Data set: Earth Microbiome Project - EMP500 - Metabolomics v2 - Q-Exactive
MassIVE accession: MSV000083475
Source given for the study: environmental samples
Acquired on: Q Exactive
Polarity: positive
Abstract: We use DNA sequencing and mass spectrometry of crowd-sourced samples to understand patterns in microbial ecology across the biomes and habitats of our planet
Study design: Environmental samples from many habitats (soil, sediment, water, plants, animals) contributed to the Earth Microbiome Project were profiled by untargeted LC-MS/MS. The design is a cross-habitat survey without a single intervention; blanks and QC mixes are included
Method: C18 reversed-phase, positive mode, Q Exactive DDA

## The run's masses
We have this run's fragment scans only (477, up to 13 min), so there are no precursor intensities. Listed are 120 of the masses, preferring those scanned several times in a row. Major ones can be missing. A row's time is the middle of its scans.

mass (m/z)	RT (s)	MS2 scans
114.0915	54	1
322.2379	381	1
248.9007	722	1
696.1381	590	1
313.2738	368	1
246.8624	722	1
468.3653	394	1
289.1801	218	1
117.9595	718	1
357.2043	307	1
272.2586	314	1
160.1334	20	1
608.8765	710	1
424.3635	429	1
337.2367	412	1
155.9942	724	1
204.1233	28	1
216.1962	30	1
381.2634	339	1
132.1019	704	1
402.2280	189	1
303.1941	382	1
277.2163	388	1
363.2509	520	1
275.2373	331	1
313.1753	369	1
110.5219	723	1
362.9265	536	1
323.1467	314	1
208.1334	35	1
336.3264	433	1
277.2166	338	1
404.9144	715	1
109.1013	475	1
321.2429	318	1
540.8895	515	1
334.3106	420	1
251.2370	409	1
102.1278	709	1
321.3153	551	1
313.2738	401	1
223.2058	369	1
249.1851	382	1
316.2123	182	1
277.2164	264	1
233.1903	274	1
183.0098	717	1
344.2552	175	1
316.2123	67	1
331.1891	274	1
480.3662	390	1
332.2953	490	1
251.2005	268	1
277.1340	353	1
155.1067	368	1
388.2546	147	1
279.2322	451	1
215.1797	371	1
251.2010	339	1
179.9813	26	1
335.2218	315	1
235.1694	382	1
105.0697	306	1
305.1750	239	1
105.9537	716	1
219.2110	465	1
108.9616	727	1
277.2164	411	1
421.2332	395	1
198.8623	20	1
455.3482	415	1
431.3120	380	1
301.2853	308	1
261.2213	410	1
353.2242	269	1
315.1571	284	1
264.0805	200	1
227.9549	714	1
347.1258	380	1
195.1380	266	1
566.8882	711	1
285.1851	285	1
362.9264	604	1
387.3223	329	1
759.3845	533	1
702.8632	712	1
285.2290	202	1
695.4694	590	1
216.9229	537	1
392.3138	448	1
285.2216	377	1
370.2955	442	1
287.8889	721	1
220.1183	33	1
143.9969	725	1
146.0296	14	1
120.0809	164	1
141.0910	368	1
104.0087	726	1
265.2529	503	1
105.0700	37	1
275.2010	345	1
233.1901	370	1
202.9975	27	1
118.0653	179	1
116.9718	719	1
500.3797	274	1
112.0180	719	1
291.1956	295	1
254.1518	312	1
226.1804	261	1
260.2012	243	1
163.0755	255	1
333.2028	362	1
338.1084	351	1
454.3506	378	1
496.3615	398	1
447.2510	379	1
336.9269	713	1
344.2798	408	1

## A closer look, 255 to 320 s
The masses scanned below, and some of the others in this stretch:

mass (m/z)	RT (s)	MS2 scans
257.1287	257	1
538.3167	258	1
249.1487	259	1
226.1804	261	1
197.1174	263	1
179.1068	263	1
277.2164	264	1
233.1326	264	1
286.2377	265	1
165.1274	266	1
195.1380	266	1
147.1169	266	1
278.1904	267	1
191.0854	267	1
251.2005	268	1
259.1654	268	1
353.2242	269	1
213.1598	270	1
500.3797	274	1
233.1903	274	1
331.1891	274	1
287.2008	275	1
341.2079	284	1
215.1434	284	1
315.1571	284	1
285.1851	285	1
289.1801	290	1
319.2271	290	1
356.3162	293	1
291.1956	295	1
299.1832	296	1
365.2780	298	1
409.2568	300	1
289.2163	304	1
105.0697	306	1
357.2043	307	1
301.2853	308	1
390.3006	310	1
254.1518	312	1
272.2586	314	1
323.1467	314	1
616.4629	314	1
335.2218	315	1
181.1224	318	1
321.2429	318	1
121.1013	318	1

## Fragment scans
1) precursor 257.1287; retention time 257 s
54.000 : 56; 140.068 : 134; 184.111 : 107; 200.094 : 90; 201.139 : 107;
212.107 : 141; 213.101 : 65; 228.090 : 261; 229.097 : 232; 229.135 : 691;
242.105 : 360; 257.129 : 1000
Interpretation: Ion formula C15H17N2O2+; adduct and structure open. (p = 1.00).
Peak formulas, by exact mass: 184.111 C13H14N+ | 200.094 C12H12N2O+• | 201.139 C13H17N2+ | 212.107 C14H14NO+ | 228.090 C13H12N2O2+• | 229.097 C13H13N2O2+ | 229.135 C14H17N2O+ | 242.105 C14H14N2O2+• | 257.129 C15H17N2O2+ precursor

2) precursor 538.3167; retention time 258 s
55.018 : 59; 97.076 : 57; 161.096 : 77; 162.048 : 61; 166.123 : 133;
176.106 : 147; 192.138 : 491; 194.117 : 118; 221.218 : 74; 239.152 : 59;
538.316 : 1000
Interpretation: Best ion formula, uncertain: C32H44NO6+. Another ion of the same compound would help confirm this. (p = 0.59).
Peak formulas, by exact mass: 55.018 C3H3O+ | 161.096 C11H13O+ | 166.123 C10H16NO+ | 192.138 C12H18NO+ | 194.117 C11H16NO2+ | 239.152 C13H21NO3+• | 538.316 C32H44NO6+ precursor

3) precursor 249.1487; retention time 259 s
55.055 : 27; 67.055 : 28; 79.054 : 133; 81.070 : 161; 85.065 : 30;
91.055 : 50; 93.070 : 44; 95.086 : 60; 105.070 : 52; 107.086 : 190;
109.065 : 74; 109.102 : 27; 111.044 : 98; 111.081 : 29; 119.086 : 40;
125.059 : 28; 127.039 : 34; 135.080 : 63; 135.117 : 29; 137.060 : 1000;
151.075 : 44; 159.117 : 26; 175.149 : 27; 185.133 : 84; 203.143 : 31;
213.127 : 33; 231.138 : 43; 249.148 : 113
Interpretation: Ion formula C15H21O3+; adduct and structure open. (p = 1.00).
Peak formulas, by exact mass: 79.054 C6H7+ | 81.070 C6H9+ | 91.055 C7H7+ | 93.070 C7H9+ | 95.086 C7H11+ | 105.070 C8H9+ | 107.086 C8H11+ | 109.065 C7H9O+ | 111.044 C6H7O2+ | 119.086 C9H11+ | 135.080 C9H11O+ | 137.060 C8H9O2+ | 151.075 C9H11O2+ | 185.133 C14H17+ | 231.138 C15H19O2+ | 249.148 C15H21O3+ precursor

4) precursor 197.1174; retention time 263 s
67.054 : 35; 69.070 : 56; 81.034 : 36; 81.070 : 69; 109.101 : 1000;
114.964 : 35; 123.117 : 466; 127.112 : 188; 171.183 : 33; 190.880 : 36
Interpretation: Ion formula C11H17O3+; adduct and structure open. (p = 0.98).
Peak formulas, by exact mass: 69.070 C5H9+ | 81.070 C6H9+ | 109.101 C8H13+ | 123.117 C9H15+ | 127.112 C8H15O+

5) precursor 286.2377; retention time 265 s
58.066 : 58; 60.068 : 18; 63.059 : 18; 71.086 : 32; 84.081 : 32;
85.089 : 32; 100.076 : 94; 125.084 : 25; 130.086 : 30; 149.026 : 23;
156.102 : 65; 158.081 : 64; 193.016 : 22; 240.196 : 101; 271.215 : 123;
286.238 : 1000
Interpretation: Best ion formula, uncertain: C16H32NO3+. (p = 0.82).
Peak formulas, by exact mass: 58.066 C3H8N+ | 71.086 C5H11+ | 84.081 C5H10N+ | 100.076 C5H10NO+ | 130.086 C6H12NO2+ | 156.102 C8H14NO2+ | 158.081 C7H12NO3+ | 240.196 C14H26NO2+ | 286.238 C16H32NO3+ precursor

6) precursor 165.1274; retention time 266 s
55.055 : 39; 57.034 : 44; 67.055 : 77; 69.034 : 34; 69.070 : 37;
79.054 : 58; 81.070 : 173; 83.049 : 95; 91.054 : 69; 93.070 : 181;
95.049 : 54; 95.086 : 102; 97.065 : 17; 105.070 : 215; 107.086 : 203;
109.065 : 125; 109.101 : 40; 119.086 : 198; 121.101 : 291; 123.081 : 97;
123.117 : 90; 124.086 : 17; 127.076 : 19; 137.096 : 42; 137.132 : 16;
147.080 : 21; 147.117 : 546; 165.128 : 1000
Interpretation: Ion formula C11H17O+; adduct and structure open. (p = 1.00). Class: Organooxygen compounds.
Peak formulas, by exact mass: 55.055 C4H7+ | 57.034 C3H5O+ | 67.055 C5H7+ | 69.034 C4H5O+ | 69.070 C5H9+ | 79.054 C6H7+ | 81.070 C6H9+ | 83.049 C5H7O+ | 91.054 C7H7+ | 93.070 C7H9+ | 95.049 C6H7O+ | 95.086 C7H11+ | 105.070 C8H9+ | 107.086 C8H11+ | 109.065 C7H9O+ | 109.101 C8H13+ | 119.086 C9H11+ | 121.101 C9H13+ | 123.081 C8H11O+ | 123.117 C9H15+ | 137.096 C9H13O+ | 147.117 C11H15+ | 165.128 C11H17O+ precursor

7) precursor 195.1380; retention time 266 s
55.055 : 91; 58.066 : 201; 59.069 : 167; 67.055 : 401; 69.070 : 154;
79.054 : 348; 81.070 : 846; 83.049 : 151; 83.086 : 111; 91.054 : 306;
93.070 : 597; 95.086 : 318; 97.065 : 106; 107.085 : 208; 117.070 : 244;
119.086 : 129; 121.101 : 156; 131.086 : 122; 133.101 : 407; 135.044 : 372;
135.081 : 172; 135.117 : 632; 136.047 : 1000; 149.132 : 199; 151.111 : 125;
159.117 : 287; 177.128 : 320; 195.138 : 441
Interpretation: Ion formula C12H19O2+; adduct and structure open. (p = 1.00).
Peak formulas, by exact mass: 55.055 C4H7+ | 67.055 C5H7+ | 69.070 C5H9+ | 79.054 C6H7+ | 81.070 C6H9+ | 83.049 C5H7O+ | 83.086 C6H11+ | 91.054 C7H7+ | 93.070 C7H9+ | 95.086 C7H11+ | 97.065 C6H9O+ | 107.085 C8H11+ | 117.070 C9H9+ | 119.086 C9H11+ | 121.101 C9H13+ | 131.086 C10H11+ | 133.101 C10H13+ | 135.081 C9H11O+ | 135.117 C10H15+ | 149.132 C11H17+ | 151.111 C10H15O+ | 159.117 C12H15+ | 177.128 C12H17O+ | 195.138 C12H19O2+ precursor

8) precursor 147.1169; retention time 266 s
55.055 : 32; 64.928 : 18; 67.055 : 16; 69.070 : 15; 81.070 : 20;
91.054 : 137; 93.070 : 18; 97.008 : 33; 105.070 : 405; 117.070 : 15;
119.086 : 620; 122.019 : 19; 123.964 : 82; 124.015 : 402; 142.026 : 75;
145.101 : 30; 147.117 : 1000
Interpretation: Ion formula C11H15+; adduct and structure open. (p = 1.00).
Peak formulas, by exact mass: 55.055 C4H7+ | 91.054 C7H7+ | 105.070 C8H9+ | 119.086 C9H11+ | 147.117 C11H15+ precursor

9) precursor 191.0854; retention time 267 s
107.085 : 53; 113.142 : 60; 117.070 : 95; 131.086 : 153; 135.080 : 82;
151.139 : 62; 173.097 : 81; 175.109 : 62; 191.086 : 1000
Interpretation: Ion formula C15H11+; adduct and structure open. Possibly formed in the source.

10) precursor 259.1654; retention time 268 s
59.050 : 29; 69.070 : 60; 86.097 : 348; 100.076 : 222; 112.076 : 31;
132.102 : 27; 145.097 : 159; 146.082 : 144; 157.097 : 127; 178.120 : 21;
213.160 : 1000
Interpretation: Tentatively CC(C)CC(=NO)C(=O)NC(CC(C)C)C(=O)O or a related isomer (C12H22N2O4, [M+H]+). (p = 0.59).
Peak formulas, by exact mass: 69.070 C5H9+ | 86.097 C5H12N+ | 100.076 C5H10NO+ | 145.097 C6H13N2O2+ | 146.082 C6H12NO3+ | 157.097 C7H13N2O2+ | 213.160 C11H21N2O2+

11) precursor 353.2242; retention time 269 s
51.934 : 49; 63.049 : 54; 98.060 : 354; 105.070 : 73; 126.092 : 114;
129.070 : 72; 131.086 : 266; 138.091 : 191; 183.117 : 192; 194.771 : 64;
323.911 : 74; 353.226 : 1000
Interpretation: Small ions: 138.091 C8H12NO+, 131.086 C10H11+, 129.070 C10H9+, 126.092 C7H12NO+, 105.070 C8H9+, 98.060 C5H8NO+.

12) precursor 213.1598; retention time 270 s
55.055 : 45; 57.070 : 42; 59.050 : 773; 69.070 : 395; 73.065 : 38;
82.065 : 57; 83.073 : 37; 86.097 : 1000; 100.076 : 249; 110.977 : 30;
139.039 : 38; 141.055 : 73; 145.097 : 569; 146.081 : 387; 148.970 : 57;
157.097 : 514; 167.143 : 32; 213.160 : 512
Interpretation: Ion formula C11H21N2O2+; adduct and structure open. (p = 0.97).
Peak formulas, by exact mass: 55.055 C4H7+ | 57.070 C4H9+ | 59.050 C3H7O+ | 69.070 C5H9+ | 82.065 C5H8N+ | 86.097 C5H12N+ | 100.076 C5H10NO+ | 145.097 C6H13N2O2+ | 157.097 C7H13N2O2+ | 213.160 C11H21N2O2+ precursor

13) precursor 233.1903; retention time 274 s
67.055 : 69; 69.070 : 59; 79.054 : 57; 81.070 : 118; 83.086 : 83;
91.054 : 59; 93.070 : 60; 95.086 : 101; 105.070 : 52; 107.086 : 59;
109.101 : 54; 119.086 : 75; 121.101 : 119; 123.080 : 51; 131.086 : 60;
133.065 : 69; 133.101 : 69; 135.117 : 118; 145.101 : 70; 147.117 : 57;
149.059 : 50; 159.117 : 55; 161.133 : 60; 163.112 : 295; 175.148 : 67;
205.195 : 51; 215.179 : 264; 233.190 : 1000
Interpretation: Ion formula C16H25O+; adduct and structure open. (p = 1.00).
Peak formulas, by exact mass: 67.055 C5H7+ | 69.070 C5H9+ | 79.054 C6H7+ | 81.070 C6H9+ | 83.086 C6H11+ | 91.054 C7H7+ | 93.070 C7H9+ | 95.086 C7H11+ | 105.070 C8H9+ | 107.086 C8H11+ | 109.101 C8H13+ | 119.086 C9H11+ | 121.101 C9H13+ | 123.080 C8H11O+ | 131.086 C10H11+ | 133.065 C9H9O+ | 133.101 C10H13+ | 135.117 C10H15+ | 145.101 C11H13+ | 147.117 C11H15+ | 159.117 C12H15+ | 161.133 C12H17+ | 163.112 C11H15O+ | 175.148 C13H19+ | 205.195 C15H25+ | 215.179 C16H23+ | 233.190 C16H25O+ precursor

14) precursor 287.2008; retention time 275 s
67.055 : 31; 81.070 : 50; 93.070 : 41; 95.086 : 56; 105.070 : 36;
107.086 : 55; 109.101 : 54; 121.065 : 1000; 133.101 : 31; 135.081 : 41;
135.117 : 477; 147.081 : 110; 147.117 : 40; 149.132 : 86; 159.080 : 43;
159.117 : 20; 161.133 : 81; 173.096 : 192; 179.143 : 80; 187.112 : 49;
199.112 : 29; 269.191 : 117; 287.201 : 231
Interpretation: Ion C19H27O2+, likely [M+H]+ of C19H26O2; structure open. (p = 1.00).
Peak formulas, by exact mass: 81.070 C6H9+ | 93.070 C7H9+ | 95.086 C7H11+ | 107.086 C8H11+ | 109.101 C8H13+ | 121.065 C8H9O+ | 135.081 C9H11O+ | 135.117 C10H15+ | 147.081 C10H11O+ | 147.117 C11H15+ | 149.132 C11H17+ | 159.080 C11H11O+ | 161.133 C12H17+ | 173.096 C12H13O+ | 179.143 C12H19O+ | 187.112 C13H15O+ | 269.191 C19H25O+ | 287.201 C19H27O2+ precursor
Candidates for C19H26O2 [M+H]+, with the chance of each: Boldenone, CC12C=CC(=O)C=C1CCC1C2CCC2(C)C(O)CCC12: 0.12 | CC12CCCC1C1CCC3=CC(=O)C=CC3(CO)C1CC2: 0.06 | CC12CCC3C(CCC4=CC(=O)C=CC43C)C1CC(O)C2: 0.04 | CC12C=CC(=O)C=C1CCC1C3CCCC3(CO)CCC12: 0.04 | something else: 0.74

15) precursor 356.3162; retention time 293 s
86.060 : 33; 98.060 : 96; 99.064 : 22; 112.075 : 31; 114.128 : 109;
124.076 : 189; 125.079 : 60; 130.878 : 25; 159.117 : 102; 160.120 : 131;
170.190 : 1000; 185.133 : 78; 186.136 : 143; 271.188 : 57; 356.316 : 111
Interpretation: Best ion formula, uncertain: C21H42NO3+. A better scan would help confirm this. (p = 0.72).
Peak formulas, by exact mass: 98.060 C5H8NO+ | 114.128 C7H16N+ | 124.076 C7H10NO+ | 159.117 C12H15+ | 170.190 C11H24N+ | 185.133 C14H17+ | 356.316 C21H42NO3+ precursor

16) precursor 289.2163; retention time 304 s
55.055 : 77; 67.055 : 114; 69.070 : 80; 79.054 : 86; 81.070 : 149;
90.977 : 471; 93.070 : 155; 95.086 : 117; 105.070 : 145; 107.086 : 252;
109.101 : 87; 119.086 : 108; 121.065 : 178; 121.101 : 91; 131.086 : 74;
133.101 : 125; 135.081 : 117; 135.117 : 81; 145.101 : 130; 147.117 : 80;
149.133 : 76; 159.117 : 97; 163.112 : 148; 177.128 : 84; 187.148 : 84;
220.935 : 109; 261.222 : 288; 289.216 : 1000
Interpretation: Ion formula C19H29O2+; adduct and structure open. (p = 1.00).
Peak formulas, by exact mass: 55.055 C4H7+ | 67.055 C5H7+ | 69.070 C5H9+ | 79.054 C6H7+ | 81.070 C6H9+ | 93.070 C7H9+ | 95.086 C7H11+ | 105.070 C8H9+ | 107.086 C8H11+ | 109.101 C8H13+ | 119.086 C9H11+ | 121.065 C8H9O+ | 121.101 C9H13+ | 131.086 C10H11+ | 133.101 C10H13+ | 135.081 C9H11O+ | 135.117 C10H15+ | 145.101 C11H13+ | 147.117 C11H15+ | 149.133 C11H17+ | 159.117 C12H15+ | 163.112 C11H15O+ | 177.128 C12H17O+ | 187.148 C14H19+ | 261.222 C18H29O+ | 289.216 C19H29O2+ precursor

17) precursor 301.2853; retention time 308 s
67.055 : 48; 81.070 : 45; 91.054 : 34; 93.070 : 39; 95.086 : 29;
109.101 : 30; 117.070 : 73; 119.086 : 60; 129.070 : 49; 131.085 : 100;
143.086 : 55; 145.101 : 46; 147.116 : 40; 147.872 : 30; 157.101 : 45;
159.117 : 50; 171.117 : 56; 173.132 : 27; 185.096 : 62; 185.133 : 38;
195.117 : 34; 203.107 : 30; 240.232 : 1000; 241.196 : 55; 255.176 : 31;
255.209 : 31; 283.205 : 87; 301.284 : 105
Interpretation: Best ion formula, uncertain: C17H37N2O2+. (p = 0.53).
Peak formulas, by exact mass: 67.055 C5H7+ | 81.070 C6H9+ | 117.070 C9H9+ | 119.086 C9H11+ | 131.085 C10H11+ | 145.101 C11H13+ | 159.117 C12H15+ | 240.232 C15H30NO+ | 301.284 C17H37N2O2+ precursor
Candidates for C17H36N2O2 [M+H]+, with the chance of each: lauramidopropyl dimethylamine oxide, CCCCCCCCCCCC(=O)NCCC[N+](C)(C)[O-]: 0.40 | something else: 0.60

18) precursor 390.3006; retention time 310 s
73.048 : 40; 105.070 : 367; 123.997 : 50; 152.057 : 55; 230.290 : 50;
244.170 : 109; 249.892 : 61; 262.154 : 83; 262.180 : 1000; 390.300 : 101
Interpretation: Ion C24H40NO3+, likely [M+H]+ of C24H39NO3; structure open. (p = 0.83).
Peak formulas, by exact mass: 105.070 C8H9+ | 244.170 C16H22NO+ | 262.180 C16H24NO2+ | 390.300 C24H40NO3+ precursor

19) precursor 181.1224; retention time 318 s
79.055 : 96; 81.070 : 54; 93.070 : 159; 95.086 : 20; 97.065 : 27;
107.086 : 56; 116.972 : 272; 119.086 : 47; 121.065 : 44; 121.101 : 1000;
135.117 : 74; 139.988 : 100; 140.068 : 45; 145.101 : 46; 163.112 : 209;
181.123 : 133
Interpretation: Ion C11H17O2+, likely [M+H]+ of C11H16O2; structure open. (p = 0.88).
Peak formulas, by exact mass: 79.055 C6H7+ | 81.070 C6H9+ | 93.070 C7H9+ | 107.086 C8H11+ | 119.086 C9H11+ | 121.065 C8H9O+ | 121.101 C9H13+ | 135.117 C10H15+ | 145.101 C11H13+ | 163.112 C11H15O+ | 181.123 C11H17O2+ precursor

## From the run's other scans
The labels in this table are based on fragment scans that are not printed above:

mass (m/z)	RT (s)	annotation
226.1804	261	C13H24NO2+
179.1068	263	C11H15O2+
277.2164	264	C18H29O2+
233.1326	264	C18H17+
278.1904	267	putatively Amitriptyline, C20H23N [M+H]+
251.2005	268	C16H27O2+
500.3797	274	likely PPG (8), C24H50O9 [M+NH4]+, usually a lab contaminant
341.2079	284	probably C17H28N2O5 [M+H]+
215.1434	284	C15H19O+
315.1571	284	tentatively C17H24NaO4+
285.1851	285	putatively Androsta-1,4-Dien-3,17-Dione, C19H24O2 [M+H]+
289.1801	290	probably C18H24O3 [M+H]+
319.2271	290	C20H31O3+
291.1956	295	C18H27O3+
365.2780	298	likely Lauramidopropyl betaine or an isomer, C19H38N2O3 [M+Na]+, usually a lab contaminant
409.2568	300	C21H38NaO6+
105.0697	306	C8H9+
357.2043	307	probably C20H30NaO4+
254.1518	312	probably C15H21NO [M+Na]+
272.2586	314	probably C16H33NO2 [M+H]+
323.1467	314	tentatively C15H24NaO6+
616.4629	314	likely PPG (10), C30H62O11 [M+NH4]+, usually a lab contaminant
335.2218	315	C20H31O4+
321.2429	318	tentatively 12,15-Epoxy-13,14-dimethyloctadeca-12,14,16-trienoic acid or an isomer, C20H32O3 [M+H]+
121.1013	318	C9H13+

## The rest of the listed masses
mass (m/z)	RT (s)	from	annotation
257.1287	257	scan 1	C15H17N2O2+
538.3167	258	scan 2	tentatively C32H44NO6+
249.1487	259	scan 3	C15H21O3+
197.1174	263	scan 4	C11H17O3+
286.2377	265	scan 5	tentatively C16H32NO3+
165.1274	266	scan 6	C11H17O+
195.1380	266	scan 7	C12H19O2+
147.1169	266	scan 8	C11H15+
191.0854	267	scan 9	probably C15H11+
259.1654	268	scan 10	tentatively CC(C)CC(=NO)C(=O)NC(CC(C)C)C(=O)O or an isomer, C12H22N2O4 [M+H]+
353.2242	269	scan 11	unknown
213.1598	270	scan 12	C11H21N2O2+
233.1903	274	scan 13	C16H25O+
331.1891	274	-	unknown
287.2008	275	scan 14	probably C19H26O2 [M+H]+
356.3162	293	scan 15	tentatively C21H42NO3+
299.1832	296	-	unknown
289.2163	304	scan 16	C19H29O2+
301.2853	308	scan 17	tentatively C17H37N2O2+
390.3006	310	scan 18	probably C24H39NO3 [M+H]+
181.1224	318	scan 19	probably C11H16O2 [M+H]+